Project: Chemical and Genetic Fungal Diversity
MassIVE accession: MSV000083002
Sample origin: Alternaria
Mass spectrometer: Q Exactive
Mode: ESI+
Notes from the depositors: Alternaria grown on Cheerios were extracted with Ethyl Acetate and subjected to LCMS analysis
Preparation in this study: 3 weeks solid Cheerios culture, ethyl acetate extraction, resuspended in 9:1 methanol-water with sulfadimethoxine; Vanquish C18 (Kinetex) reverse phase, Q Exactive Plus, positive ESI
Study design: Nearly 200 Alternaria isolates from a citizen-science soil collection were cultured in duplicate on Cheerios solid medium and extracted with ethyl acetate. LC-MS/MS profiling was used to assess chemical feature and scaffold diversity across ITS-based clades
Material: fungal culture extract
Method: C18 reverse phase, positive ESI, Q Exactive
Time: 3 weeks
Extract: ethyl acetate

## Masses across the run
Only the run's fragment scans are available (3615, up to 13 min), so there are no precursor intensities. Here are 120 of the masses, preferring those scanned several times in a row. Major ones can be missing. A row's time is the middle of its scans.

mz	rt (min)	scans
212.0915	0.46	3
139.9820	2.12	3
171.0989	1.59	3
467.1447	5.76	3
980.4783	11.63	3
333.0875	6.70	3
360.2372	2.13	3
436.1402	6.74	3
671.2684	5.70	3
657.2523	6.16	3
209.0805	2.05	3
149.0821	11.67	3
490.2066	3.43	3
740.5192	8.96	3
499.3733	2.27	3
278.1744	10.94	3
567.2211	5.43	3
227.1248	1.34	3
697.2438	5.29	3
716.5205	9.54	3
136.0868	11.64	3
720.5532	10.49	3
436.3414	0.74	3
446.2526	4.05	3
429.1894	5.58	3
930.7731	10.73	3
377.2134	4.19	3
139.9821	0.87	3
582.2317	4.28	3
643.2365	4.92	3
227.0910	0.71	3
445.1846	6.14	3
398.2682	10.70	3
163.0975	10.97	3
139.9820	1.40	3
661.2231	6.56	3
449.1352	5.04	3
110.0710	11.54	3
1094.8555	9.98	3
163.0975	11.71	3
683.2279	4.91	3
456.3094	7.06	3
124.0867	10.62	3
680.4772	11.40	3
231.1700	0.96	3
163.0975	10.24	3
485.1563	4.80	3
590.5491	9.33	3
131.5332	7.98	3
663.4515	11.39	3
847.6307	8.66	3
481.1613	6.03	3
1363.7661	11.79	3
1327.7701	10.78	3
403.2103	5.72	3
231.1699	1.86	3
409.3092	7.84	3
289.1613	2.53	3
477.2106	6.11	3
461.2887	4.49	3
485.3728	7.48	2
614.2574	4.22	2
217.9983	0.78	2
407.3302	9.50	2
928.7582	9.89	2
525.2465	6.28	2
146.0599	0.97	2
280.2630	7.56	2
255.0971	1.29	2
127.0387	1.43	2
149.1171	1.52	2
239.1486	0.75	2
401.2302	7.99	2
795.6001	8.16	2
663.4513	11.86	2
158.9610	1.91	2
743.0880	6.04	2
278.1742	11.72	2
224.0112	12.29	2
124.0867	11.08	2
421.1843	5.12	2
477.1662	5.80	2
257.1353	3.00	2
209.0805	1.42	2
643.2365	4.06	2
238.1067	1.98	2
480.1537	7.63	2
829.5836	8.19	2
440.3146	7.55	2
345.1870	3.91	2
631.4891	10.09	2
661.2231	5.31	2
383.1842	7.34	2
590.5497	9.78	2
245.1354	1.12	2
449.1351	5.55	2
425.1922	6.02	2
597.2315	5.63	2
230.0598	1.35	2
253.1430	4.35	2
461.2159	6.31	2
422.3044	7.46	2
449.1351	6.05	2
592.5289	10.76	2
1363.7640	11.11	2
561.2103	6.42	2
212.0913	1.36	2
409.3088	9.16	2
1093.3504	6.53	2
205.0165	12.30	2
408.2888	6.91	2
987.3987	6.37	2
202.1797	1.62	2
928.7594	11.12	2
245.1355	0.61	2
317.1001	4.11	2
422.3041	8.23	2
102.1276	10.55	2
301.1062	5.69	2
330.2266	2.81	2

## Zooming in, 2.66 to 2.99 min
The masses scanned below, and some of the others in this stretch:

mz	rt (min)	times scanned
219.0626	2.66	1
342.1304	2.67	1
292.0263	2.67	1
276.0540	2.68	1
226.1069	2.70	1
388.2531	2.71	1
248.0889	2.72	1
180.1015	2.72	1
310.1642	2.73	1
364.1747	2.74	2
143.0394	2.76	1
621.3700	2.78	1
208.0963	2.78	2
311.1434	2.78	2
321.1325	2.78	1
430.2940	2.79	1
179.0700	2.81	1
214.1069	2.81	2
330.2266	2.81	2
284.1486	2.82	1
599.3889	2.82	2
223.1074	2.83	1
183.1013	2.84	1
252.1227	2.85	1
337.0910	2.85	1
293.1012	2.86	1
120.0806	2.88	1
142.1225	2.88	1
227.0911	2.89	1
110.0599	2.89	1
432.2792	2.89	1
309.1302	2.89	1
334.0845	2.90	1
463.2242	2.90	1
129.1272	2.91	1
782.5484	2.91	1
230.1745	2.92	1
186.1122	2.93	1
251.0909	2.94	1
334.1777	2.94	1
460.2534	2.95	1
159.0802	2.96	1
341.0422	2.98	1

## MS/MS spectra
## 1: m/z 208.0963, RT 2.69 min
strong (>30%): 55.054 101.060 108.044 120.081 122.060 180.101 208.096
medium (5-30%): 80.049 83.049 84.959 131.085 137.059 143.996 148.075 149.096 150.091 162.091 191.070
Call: The ion is C11H14NO3+. Confidence 0.99.
Peak assignments:
  208.096 C11H14NO3+ (precursor)
  191.070 C11H11O3+ loss of NH3
  180.101 C10H14NO2+ loss of CO
  162.091 C10H12NO+ loss of CH2O2
  150.091 C9H12NO+ loss of C2H2O2
  149.096 C10H13O+ loss of CHNO2
  148.075 C9H10NO+ loss of C2H4O2
  137.059 C8H9O2+ loss of C3H5NO
  131.085 C10H11+ loss of CH3NO3
  122.060 C7H8NO+ loss of C4H6O2
  120.081 C8H10N+ loss of C3H4O3
  108.044 C6H6NO+
  101.060 C5H9O2+
  83.049 C5H7O+
  80.049 C5H6N+
  55.054 C4H7+

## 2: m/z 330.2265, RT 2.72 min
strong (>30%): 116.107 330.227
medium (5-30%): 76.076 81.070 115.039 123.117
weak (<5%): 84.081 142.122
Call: C17H32NO5+; most likely C17H31NO5 as [M+H]+. No structure assigned. Confidence 0.97. Likely class: Fatty Acyls.
Candidates for C17H31NO5 [M+H]+, with the chance of each:
  COCCN1C(C)(C)CC(OC(=O)CCCC(=O)O)CC1(C)C (in silico) 9%
  COCCN1C(C)(C)CC(OC(=O)CCC(=O)OC)CC1(C)C (in silico) 6%
  something else 85%
Peak assignments:
  330.227 C17H32NO5+ (precursor)
  142.122 C8H16NO+
  123.117 C9H15+
  116.107 C6H14NO+
  115.039 C5H7O3+
  84.081 C5H10N+
  81.070 C6H9+
  76.076 C3H10NO+

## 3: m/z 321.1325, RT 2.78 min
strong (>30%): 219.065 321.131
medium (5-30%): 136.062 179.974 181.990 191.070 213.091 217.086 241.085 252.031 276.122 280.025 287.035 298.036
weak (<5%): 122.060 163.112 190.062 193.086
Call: The ion is C17H21O6+. Confidence 0.96.
Peak assignments:
  321.131 C17H21O6+ (precursor)
  241.085 C15H13O3+
  219.065 C12H11O4+
  217.086 C13H13O3+
  213.091 C14H13O2+
  193.086 C11H13O3+
  191.070 C11H11O3+
  163.112 C11H15O+

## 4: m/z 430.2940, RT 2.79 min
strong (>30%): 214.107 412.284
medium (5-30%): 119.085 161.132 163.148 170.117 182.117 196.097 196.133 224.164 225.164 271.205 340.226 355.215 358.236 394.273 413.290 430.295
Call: [M+H]+ of C26H39NO4; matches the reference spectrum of CCC(C)c1c(O)c(C(=O)C2C3C(C)CC(C)CC3C=CC2C2(C)OC2C)c(O)n1C.
Peak assignments:
  430.295 C26H40NO4+ (precursor)
  412.284 C26H38NO3+ loss of H2O
  394.273 C26H36NO2+ loss of 2 H2O
  358.236 C22H32NO3+ loss of C4H8O
  340.226 C22H30NO2+ loss of C4H10O2
  225.164 C17H21+
  224.164 C13H22NO2+
  214.107 C10H16NO4+
  196.133 C11H18NO2+
  196.097 C10H14NO3+
  182.117 C10H16NO2+
  170.117 C9H16NO2+
  163.148 C12H19+
  161.132 C12H17+
  119.085 C9H11+

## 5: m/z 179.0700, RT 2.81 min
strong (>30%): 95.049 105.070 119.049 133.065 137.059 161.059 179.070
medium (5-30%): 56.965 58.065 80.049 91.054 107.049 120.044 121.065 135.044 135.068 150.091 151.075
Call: The ion is C10H11O3+. Confidence 1.00.
Peak assignments:
  179.070 C10H11O3+ (precursor)
  161.059 C10H9O2+ loss of H2O
  151.075 C9H11O2+ loss of CO
  137.059 C8H9O2+ loss of C2H2O
  135.044 C8H7O2+ loss of C2H4O
  133.065 C9H9O+ loss of CH2O2
  121.065 C8H9O+ loss of C2H2O2
  119.049 C8H7O+ loss of C2H4O2
  107.049 C7H7O+ loss of C3H4O2
  105.070 C8H9+ loss of C2H2O3
  95.049 C6H7O+ loss of C4H4O2
  91.054 C7H7+ loss of C3H4O3

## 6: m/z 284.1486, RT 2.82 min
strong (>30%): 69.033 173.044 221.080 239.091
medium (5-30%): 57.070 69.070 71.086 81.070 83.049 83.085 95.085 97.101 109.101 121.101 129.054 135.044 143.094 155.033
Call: C14H22NO5+; most likely C14H18O5 as [M+NH4]+. No structure assigned. Confidence 0.95.
Peak assignments:
  239.091 C12H15O5+ loss of C2H7N
  221.080 C12H13O4+
  173.044 C7H9O5+
  155.033 C7H7O4+
  135.044 C8H7O2+
  129.054 C6H9O3+
  121.101 C9H13+
  109.101 C8H13+
  97.101 C7H13+
  95.085 C7H11+
  83.085 C6H11+
  83.049 C5H7O+
  81.070 C6H9+
  71.086 C5H11+
  69.070 C5H9+
  69.033 C4H5O+
  57.070 C4H9+

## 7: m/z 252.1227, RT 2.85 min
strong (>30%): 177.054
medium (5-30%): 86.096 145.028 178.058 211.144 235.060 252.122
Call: C13H18NO4+; most likely C13H17NO4 as [M+H]+. No structure assigned. Confidence 0.95. Likely class: Cinnamic acids and derivatives.
Candidates for C13H17NO4 [M+H]+, with the chance of each:
  COc1cc(C=CC(=O)NCCCO)ccc1O (in silico) 19%
  something else 81%
Peak assignments:
  252.122 C13H18NO4+ (precursor)
  177.054 C10H9O3+ loss of C3H9NO
  86.096 C5H12N+

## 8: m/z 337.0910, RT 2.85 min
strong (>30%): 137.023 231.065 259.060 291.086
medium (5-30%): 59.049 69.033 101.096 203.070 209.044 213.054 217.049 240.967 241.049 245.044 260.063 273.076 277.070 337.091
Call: The ion is C16H17O8+. Confidence 1.00. Likely class: Benzopyrans.
Peak assignments:
  337.091 C16H17O8+ (precursor)
  291.086 C15H15O6+ loss of CH2O2
  277.070 C14H13O6+ loss of C2H4O2
  273.076 C15H13O5+ loss of CH2O2 + H2O
  259.060 C14H11O5+ loss of C2H6O3
  245.044 C13H9O5+ loss of C3H8O3
  241.049 C14H9O4+
  231.065 C13H11O4+
  217.049 C12H9O4+
  213.054 C13H9O3+
  209.044 C10H9O5+
  203.070 C12H11O3+
  137.023 C7H5O3+
  69.033 C4H5O+
  59.049 C3H7O+

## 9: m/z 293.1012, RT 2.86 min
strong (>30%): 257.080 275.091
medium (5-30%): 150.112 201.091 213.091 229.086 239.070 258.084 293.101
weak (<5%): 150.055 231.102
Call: C15H16O6, [M+H]+: Altenuene or an isomer (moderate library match). COc1cc(O)c2c(c1)C1=CC(O)C(O)CC1(C)OC2=O.
Peak assignments:
  293.101 C15H17O6+ (precursor)
  275.091 C15H15O5+ loss of H2O
  257.080 C15H13O4+ loss of 2 H2O
  239.070 C15H11O3+ loss of 3 H2O
  231.102 C14H15O3+ loss of CH2O3
  229.086 C14H13O3+ loss of CH2O2 + H2O
  213.091 C14H13O2+ loss of CH4O4
  201.091 C13H13O2+ loss of C2H4O4

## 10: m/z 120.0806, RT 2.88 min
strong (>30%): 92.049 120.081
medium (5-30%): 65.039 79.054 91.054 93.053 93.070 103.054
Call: The ion is C8H10N+. Confidence 1.00.
Peak assignments:
  120.081 C8H10N+ (precursor)
  103.054 C8H7+ loss of NH3
  93.070 C7H9+ loss of HCN
  92.049 C6H6N+ loss of C2H4
  91.054 C7H7+ loss of CH3N
  79.054 C6H7+ loss of C2H3N
  65.039 C5H5+ loss of C3H5N

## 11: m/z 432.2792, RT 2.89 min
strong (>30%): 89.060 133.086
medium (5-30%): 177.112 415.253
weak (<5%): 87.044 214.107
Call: [M+NH4]+ of C18H38O10, probably Nonaethylene glycol, OCCOCCOCCOCCOCCOCCOCCOCCOCCO. Confidence 0.87.
Candidates for C18H38O10 [M+NH4]+, with the chance of each:
  Nonaethylene glycol, OCCOCCOCCOCCOCCOCCOCCOCCOCCO 87%
  something else 13%
Peak assignments:
  415.253 C18H39O10+ loss of NH3
  214.107 C10H16NO4+
  177.112 C8H17O4+
  133.086 C6H13O3+
  89.060 C4H9O2+
  87.044 C4H7O2+

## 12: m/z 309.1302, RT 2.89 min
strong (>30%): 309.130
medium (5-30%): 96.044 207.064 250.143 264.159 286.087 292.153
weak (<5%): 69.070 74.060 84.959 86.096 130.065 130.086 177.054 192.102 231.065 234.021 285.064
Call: Fragments with one fitting formula: 130.086 C6H12NO2+, 130.065 C9H8N+, 96.044 C5H6NO+, 86.096 C5H12N+, 74.060 C3H8NO+, 69.070 C5H9+. Commonly read as 130.065 (indole methylene), 86.096 (leucine or isoleucine immonium), though other structures fit.

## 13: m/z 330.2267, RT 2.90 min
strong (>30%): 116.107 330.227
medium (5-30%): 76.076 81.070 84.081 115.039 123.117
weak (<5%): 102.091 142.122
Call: C17H32NO5+; most likely C17H31NO5 as [M+H]+. No structure assigned. Confidence 0.96.
Candidates for C17H31NO5 [M+H]+, with the chance of each:
  COCCN1C(C)(C)CC(OC(=O)CCCC(=O)O)CC1(C)C (in silico) 9%
  COCCN1C(C)(C)CC(OC(=O)CCC(=O)OC)CC1(C)C (in silico) 6%
  something else 85%
Peak assignments:
  330.227 C17H32NO5+ (precursor)
  142.122 C8H16NO+
  123.117 C9H15+
  116.107 C6H14NO+
  115.039 C5H7O3+
  102.091 C5H12NO+
  84.081 C5H10N+
  81.070 C6H9+
  76.076 C3H10NO+

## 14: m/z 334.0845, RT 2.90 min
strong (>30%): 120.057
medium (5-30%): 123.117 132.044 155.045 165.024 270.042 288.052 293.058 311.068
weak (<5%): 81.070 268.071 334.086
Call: Tentative formulas, best first: C15H16N3O4S+, score 0.60. If right, neutral C15H15N3O4S, [M+H]+. Under C15H16N3O4S+: assigned ions: 293.058 C13H13N2O4S+, 268.071 C14H10N3O3+, 155.045 C6H7N2O3+, 132.044 C8H6NO+, 81.070 C6H9+.

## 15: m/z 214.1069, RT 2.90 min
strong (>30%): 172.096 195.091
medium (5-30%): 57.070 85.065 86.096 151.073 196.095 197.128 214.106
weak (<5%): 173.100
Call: C10H16NO4+; most likely C10H15NO4 as [M+H]+. No structure assigned. Confidence 0.87.
Peak assignments:
  214.106 C10H16NO4+ (precursor)
  172.096 C8H14NO3+ loss of C2H2O
  86.096 C5H12N+
  85.065 C5H9O+
  57.070 C4H9+

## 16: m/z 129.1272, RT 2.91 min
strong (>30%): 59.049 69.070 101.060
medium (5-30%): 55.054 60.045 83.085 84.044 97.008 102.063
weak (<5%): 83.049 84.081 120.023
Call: C8H17O+; most likely C8H16O as [M+H]+. No structure assigned. Confidence 0.72.
Candidates for C8H16O [M+H]+, with the chance of each:
  4-octanone, CCCCC(=O)CCC 5%
  3-methylhept-1-en-3-ol, C=CC(C)(O)CCCC 4%
  4-ethylhex-5-en-3-ol, C=CC(CC)C(O)CC (in silico) 4%
  something else 87%
Peak assignments:
  83.085 C6H11+ loss of C2H6O
  69.070 C5H9+ loss of C3H8O
  59.049 C3H7O+ loss of C5H10
  55.054 C4H7+ loss of C4H10O

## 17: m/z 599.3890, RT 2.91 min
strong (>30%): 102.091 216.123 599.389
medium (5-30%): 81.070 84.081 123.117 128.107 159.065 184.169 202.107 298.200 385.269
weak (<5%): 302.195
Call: Tentative formulas, best first: C31H55N2O9+, score 0.53. Under C31H55N2O9+: assigned ions: 385.269 C20H37N2O5+, 302.195 C15H28NO5+, 298.200 C16H28NO4+, 216.123 C10H18NO4+, 202.107 C9H16NO4+, 184.169 C11H22NO+, 159.065 C7H11O4+, 128.107 C7H14NO+, 123.117 C9H15+, 102.091 C5H12NO+, 84.081 C5H10N+, 81.070 C6H9+.

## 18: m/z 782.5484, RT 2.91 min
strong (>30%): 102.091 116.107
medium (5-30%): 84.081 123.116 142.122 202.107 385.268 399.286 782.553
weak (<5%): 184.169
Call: Fragments with one fitting formula: 123.116 C9H15+, 116.107 C6H14NO+, 102.091 C5H12NO+, 84.081 C5H10N+. Commonly read as 84.081 (lysine or pipecolate immonium), though other structures fit.

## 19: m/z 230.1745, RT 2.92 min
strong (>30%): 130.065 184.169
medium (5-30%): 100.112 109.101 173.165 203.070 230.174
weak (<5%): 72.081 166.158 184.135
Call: The ion is C12H24NO3+. Confidence 1.00.
Peak assignments:
  230.174 C12H24NO3+ (precursor)
  184.169 C11H22NO+ loss of CH2O2
  166.158 C11H20N+ loss of CH2O2 + H2O
  109.101 C8H13+
  100.112 C6H14N+
  72.081 C4H10N+

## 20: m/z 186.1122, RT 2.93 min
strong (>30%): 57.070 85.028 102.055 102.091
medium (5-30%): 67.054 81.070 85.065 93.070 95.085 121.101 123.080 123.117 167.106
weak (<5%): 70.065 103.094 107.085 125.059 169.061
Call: C9H16NO3+; most likely C9H15NO3 as [M+H]+. No structure assigned. Confidence 0.83.
Candidates for C9H15NO3 [M+H]+, with the chance of each:
  CC(=O)CC(=O)NC(=O)CC(C)C (in silico) 7%
  2-methyl-N-(3-oxobutanoyl)butanamide, CCC(C)C(=O)NC(=O)CC(C)=O 6%
  N-(3-oxobutanoyl)pentanamide, CCCCC(=O)NC(=O)CC(C)=O 4%
  something else 83%
Peak assignments:
  125.059 C7H9O2+ loss of C2H7NO
  123.080 C8H11O+ loss of CH5NO2
  107.085 C8H11+ loss of CH5NO3
  102.091 C5H12NO+ loss of C4H4O2
  102.055 C4H8NO2+ loss of C5H8O
  95.085 C7H11+ loss of C2H5NO3
  93.070 C7H9+ loss of C2H7NO3
  85.065 C5H9O+
  85.028 C4H5O2+
  81.070 C6H9+
  70.065 C4H8N+
  67.054 C5H7+
  57.070 C4H9+

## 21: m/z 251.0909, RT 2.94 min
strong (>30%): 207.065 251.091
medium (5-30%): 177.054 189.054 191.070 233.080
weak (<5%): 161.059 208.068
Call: C13H15O5+; most likely C13H14O5 as [M+H]+. No structure assigned. Confidence 0.96.
Peak assignments:
  251.091 C13H15O5+ (precursor)
  233.080 C13H13O4+ loss of H2O
  207.065 C11H11O4+ loss of C2H4O
  191.070 C11H11O3+ loss of C2H4O2
  189.054 C11H9O3+ loss of C2H6O2
  177.054 C10H9O3+ loss of C3H6O2
  161.059 C10H9O2+ loss of C3H6O3

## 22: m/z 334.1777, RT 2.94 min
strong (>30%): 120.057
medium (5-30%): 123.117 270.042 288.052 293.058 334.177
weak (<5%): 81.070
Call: C16H29ClNO4+; most likely C16H28ClNO4 as [M+H]+. No structure assigned. Confidence 0.76.
Candidates for C16H28ClNO4 [M+H]+, with the chance of each:
  CC1(C)CC(OC(=O)CCCC(=O)O)CC(C)(C)N1CCCl (in silico) 14%
  something else 86%
Peak assignments:
  334.177 C16H29ClNO4+ (precursor)
  123.117 C9H15+
  120.057 C5H11ClN+
  81.070 C6H9+

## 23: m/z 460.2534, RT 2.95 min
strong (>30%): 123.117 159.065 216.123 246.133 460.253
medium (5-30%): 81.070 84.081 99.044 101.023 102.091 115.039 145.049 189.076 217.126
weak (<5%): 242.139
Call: Best ion formula, uncertain: C22H38NO9+. Confidence 0.87.
Peak assignments:
  460.253 C22H38NO9+ (precursor)
  246.133 C11H20NO5+
  242.139 C12H20NO4+
  216.123 C10H18NO4+
  189.076 C8H13O5+
  159.065 C7H11O4+
  145.049 C6H9O4+
  123.117 C9H15+
  115.039 C5H7O3+
  102.091 C5H12NO+
  101.023 C4H5O3+
  99.044 C5H7O2+
  84.081 C5H10N+
  81.070 C6H9+

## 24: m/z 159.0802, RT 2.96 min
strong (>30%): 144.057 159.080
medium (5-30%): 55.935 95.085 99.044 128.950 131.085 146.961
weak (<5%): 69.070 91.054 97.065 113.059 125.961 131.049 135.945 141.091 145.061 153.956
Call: C11H11O+; most likely C11H10O as [M+H]+. No structure assigned. Confidence 0.72.
Candidates for C11H10O [M+H]+, with the chance of each:
  2-methoxynaphthalene, COc1ccc2ccccc2c1 8%
  1-methoxynaphthalene, COc1cccc2ccccc12 7%
  something else 85%
Peak assignments:
  159.080 C11H11O+ (precursor)
  144.057 C10H8O+•
  131.085 C10H11+ loss of CO
  131.049 C9H7O+ loss of C2H4
  91.054 C7H7+ loss of C4H4O

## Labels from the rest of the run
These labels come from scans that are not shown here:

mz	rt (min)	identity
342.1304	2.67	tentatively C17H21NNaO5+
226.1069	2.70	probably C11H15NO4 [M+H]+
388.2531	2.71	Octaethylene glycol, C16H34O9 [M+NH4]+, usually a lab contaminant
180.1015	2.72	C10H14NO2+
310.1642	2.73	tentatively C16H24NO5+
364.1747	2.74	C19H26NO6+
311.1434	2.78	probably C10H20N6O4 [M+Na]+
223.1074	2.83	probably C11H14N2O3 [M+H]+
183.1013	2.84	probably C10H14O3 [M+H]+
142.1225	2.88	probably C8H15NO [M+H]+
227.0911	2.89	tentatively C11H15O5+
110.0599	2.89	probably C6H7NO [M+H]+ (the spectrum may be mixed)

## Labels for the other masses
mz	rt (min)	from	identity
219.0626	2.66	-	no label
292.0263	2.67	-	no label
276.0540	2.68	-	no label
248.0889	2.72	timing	probably [M+Na]+ of the molecule that gives 226.1069 (C11H15NO4)
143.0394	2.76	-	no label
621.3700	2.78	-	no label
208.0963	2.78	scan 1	C11H14NO3+
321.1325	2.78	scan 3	C17H21O6+
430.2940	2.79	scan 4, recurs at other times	putatively CCC(C)c1c(O)c(C(=O)C2C3C(C)CC(C)CC3C=CC2C2(C)OC2C)c(O)n1C, C26H39NO4 [M+H]+ (perhaps background, or a peak's tail)
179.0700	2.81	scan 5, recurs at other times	C10H11O3+ (perhaps background, or a peak's tail)
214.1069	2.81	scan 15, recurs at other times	probably C10H15NO4 [M+H]+ (perhaps background, or a peak's tail)
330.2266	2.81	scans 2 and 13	probably C17H31NO5 [M+H]+
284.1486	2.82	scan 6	probably C14H18O5 [M+NH4]+
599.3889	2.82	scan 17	no label
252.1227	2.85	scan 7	probably C13H17NO4 [M+H]+
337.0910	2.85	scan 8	C16H17O8+
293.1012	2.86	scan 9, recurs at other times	tentatively Altenuene or an isomer, C15H16O6 [M+H]+ (perhaps background, or a peak's tail)
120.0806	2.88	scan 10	C8H10N+
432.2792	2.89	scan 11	likely Nonaethylene glycol, C18H38O10 [M+NH4]+, usually a lab contaminant
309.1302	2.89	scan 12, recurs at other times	no label (perhaps background, or a peak's tail)
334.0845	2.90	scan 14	no label
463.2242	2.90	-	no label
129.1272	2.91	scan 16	probably C8H16O [M+H]+
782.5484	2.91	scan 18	no label
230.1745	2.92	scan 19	C12H24NO3+
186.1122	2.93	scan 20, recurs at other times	probably C9H15NO3 [M+H]+ (perhaps background, or a peak's tail)
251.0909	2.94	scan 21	probably C13H14O5 [M+H]+
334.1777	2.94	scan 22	probably C16H28ClNO4 [M+H]+
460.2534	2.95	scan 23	tentatively C22H38NO9+
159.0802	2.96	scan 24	probably C11H10O [M+H]+
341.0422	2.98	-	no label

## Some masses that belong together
- At 2.70 min, 2 masses probably come from one molecule, C11H15NO4: 226.1069 [M+H]+ and 248.0889 [M+Na]+.